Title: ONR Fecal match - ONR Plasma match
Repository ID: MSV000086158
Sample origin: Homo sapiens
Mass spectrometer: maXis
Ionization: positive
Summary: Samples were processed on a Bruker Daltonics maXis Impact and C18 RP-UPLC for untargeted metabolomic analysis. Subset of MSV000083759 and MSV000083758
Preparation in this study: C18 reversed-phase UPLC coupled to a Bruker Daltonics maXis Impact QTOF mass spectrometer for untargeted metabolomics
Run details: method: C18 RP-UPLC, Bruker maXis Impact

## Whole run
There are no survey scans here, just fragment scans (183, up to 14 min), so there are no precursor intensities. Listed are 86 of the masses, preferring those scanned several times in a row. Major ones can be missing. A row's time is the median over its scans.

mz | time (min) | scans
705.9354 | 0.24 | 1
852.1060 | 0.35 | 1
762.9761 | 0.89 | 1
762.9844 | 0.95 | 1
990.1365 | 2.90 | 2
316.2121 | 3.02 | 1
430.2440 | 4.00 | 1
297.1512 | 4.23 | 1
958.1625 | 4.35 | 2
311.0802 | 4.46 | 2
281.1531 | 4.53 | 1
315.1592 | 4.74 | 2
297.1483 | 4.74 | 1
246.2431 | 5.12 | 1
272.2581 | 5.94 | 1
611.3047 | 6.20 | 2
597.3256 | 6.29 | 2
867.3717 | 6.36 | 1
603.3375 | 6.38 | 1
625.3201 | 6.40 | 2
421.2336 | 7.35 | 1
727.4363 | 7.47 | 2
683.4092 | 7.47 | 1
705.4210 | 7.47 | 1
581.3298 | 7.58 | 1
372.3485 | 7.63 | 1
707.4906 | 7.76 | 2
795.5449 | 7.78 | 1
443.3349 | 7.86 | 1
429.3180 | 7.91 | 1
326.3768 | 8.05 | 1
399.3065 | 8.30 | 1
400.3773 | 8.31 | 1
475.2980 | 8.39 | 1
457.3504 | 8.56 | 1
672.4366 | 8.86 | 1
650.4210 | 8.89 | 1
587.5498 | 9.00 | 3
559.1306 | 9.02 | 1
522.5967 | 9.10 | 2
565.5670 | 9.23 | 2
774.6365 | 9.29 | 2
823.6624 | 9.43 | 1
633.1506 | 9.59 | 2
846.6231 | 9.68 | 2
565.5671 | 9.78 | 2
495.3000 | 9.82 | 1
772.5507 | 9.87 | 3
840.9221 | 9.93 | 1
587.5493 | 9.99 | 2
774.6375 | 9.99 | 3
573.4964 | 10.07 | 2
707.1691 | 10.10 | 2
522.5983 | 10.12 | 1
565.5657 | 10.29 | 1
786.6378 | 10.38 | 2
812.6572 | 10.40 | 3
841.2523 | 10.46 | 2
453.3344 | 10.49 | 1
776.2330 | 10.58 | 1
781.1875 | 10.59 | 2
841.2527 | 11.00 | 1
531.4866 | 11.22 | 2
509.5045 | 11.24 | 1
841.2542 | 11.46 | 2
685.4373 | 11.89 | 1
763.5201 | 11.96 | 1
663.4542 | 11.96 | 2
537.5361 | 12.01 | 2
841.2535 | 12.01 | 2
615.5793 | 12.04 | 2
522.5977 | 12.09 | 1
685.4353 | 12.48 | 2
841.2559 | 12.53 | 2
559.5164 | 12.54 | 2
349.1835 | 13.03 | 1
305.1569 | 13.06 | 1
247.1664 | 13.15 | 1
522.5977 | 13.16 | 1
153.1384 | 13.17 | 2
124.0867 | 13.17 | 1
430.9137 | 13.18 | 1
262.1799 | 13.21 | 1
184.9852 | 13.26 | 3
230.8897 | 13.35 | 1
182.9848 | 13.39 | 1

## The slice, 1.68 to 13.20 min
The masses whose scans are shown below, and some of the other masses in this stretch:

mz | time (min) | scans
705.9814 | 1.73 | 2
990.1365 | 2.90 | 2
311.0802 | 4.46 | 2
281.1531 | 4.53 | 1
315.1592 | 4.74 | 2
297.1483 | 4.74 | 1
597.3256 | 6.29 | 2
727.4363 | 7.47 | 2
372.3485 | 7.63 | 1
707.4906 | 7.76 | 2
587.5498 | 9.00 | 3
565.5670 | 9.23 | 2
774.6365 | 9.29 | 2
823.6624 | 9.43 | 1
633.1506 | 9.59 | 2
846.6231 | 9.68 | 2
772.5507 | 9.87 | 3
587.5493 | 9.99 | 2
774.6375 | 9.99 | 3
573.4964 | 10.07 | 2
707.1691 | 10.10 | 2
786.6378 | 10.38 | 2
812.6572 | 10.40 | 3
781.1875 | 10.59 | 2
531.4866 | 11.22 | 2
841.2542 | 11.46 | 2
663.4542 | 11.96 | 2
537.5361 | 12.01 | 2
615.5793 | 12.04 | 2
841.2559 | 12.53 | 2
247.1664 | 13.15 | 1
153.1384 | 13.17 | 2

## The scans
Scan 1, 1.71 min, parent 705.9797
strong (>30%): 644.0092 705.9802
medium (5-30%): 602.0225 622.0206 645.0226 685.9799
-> No annotation.

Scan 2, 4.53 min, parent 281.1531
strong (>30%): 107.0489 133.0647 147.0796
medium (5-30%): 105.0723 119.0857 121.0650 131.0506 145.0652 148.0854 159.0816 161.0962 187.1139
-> The ion is C19H21O2+. Confidence 0.98.
Peak formulas, by exact mass:
- 107.0489 = C7H7O+
- 119.0857 = C9H11+
- 121.0650 = C8H9O+
- 133.0647 = C9H9O+
- 145.0652 = C10H9O+
- 147.0796 = C10H11O+
- 161.0962 = C11H13O+

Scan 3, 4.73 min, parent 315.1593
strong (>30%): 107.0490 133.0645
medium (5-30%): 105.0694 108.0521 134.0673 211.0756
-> C19H22O4, seen as [M+H]+. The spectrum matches Platyphyllonol, C(CC(=O)CC(O)CCc1ccc(O)cc1)c1ccc(O)cc1 (MSI level 2). (Diarylheptanoids).
Peak formulas, by exact mass:
- 105.0694 = C8H9+
- 107.0490 = C7H7O+ hydroxybenzyl
- 133.0645 = C9H9O+

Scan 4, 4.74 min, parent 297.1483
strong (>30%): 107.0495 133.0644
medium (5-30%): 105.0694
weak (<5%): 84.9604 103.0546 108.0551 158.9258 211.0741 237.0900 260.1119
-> Comes out with scan 3, and the two masses fit one molecule, C19H22O4, as [M+H]+ there and [M+H-H2O]+ here. The ion is then C19H21O3+.
Peak formulas, by exact mass:
- 105.0694 = C8H9+
- 107.0495 = C7H7O+
- 133.0644 = C9H9O+
- 211.0741 = C14H11O2+

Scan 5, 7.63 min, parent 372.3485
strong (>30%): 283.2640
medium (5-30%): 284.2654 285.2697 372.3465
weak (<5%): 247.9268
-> [M]+ of C22H46NO3; a weak lead is 2-hexadecanoyloxyethyl-(2-hydroxyethyl)-dimethylazanium, CCCCCCCCCCCCCCCC(=O)OCC[N+](C)(C)CCO or something close to it. Confidence 0.63. Likely class: Organonitrogen compounds.
Peak formulas, by exact mass:
- 283.2640 = C18H35O2+
- 372.3465 = C22H46NO3+ precursor

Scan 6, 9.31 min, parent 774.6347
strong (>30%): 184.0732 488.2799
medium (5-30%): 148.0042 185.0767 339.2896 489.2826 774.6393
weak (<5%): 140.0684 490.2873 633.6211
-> Level 3: PC O-36:1 | C44H88NO7P | [M+H]+.
Peak formulas, by exact mass:
- 184.0732 = C5H15NO4P+
- 339.2896 = C21H39O3+
- 774.6393 = C44H89NO7P+ precursor

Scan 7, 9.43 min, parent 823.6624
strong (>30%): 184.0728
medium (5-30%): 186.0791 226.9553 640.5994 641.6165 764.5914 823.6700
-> Best ion formula, uncertain: C46H93N2NaO6P+. Confidence 0.89.
Peak formulas, by exact mass:
- 764.5914 = C43H84NNaO6P+
- 823.6700 = C46H93N2NaO6P+ precursor

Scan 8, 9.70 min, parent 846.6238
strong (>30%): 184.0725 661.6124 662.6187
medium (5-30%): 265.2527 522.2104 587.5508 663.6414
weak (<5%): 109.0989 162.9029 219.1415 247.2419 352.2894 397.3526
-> Lipid: PS 40:1 (C46H88NO10P, [M+H]+).
Peak formulas, by exact mass:
- 247.2419 = C18H31+
- 265.2527 = C18H33O+
- 661.6124 = C43H81O4+
- 662.6187 = C39H85NO4P+

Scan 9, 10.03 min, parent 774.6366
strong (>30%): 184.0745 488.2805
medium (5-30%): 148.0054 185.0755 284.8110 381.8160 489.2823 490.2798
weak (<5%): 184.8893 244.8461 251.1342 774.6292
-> Lipid: PC O-36:1 (C44H88NO7P, [M+H]+). Only the total of carbons and double bonds is known.

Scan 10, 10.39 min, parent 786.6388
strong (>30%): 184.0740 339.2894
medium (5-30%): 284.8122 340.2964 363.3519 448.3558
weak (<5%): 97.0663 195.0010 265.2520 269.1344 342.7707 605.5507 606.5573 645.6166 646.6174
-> Best ion formula, uncertain: C45H89NO7P+. Confidence 0.72.
Peak formulas, by exact mass:
- 339.2894 = C21H39O3+
- 448.3558 = C24H51NO4P+

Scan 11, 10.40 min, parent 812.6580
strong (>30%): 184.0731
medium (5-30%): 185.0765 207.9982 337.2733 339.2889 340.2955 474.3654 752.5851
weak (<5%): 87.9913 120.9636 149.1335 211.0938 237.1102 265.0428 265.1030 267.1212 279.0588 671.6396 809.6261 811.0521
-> Best ion formula, uncertain: C47H91NO7P+. Confidence 0.86. Likely class: Glycerophospholipids.
Peak formulas, by exact mass:
- 184.0731 = C5H15NO4P+
- 207.9982 = C5H7NO6P+
- 337.2733 = C21H37O3+
- 339.2889 = C21H39O3+
- 474.3654 = C26H53NO4P+

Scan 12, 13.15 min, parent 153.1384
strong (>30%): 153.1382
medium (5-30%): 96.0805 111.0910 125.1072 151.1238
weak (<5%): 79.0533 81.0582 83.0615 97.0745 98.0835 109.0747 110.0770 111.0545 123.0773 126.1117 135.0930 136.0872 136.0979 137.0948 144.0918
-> The ion is C9H17N2+. Confidence 1.00. Likely class: Azepanes.
Peak formulas, by exact mass:
- 79.0533 = C6H7+
- 96.0805 = C6H10N+
- 97.0745 = C5H9N2+
- 109.0747 = C6H9N2+
- 111.0910 = C6H11N2+
- 125.1072 = C7H13N2+
- 153.1382 = C9H17N2+ precursor

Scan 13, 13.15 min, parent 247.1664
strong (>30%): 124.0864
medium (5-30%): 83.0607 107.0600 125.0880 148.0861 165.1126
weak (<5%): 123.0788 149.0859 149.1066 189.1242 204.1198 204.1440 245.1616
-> Best ion formula, uncertain: C12H19N6+. Confidence 0.74.
Peak formulas, by exact mass:
- 83.0607 = C4H7N2+
- 107.0600 = C6H7N2+
- 124.0864 = C6H10N3+
- 148.0861 = C8H10N3+
- 165.1126 = C8H13N4+

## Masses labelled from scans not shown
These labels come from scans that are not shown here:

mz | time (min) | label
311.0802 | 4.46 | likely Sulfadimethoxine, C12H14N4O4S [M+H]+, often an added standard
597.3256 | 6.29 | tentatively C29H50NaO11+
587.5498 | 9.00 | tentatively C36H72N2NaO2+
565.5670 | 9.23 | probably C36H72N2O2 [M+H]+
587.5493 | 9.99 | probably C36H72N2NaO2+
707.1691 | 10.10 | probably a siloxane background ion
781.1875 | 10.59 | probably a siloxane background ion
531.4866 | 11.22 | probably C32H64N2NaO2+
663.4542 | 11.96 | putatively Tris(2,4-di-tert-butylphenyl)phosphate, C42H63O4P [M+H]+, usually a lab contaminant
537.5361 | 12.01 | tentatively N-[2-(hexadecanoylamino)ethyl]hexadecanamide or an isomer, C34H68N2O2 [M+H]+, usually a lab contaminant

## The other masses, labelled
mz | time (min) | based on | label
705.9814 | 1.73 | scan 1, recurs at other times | unassigned (perhaps background, or a peak's tail)
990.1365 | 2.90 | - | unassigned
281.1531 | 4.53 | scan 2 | C19H21O2+
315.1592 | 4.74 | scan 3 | putatively Platyphyllonol, C19H22O4 [M+H]+
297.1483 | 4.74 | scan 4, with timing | probably [M+H-H2O]+ of the molecule that gives 315.1592 (putatively Platyphyllonol)
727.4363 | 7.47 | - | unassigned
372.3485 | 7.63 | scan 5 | tentatively 2-hexadecanoyloxyethyl-(2-hydroxyethyl)-dimethylazanium or an isomer, C22H46NO3 [M]+
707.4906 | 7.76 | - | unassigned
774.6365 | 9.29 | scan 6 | PC O-36:1, C44H88NO7P [M+H]+
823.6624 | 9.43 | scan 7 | tentatively C46H93N2NaO6P+
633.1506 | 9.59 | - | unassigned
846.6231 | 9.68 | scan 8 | PS 40:1, C46H88NO10P [M+H]+
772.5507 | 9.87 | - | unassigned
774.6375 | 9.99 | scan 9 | PC O-36:1, C44H88NO7P [M+H]+
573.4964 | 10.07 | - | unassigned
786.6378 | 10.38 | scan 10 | tentatively C45H89NO7P+
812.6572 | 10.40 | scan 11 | tentatively C47H91NO7P+
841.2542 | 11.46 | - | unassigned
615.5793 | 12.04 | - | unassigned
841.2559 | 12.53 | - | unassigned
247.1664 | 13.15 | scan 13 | tentatively C12H19N6+
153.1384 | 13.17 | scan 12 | C9H17N2+

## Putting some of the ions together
- At 4.74 min, 2 masses probably come from one molecule, putatively Platyphyllonol (C19H22O4): 315.1592 [M+H]+ and 297.1483 [M+H-H2O]+.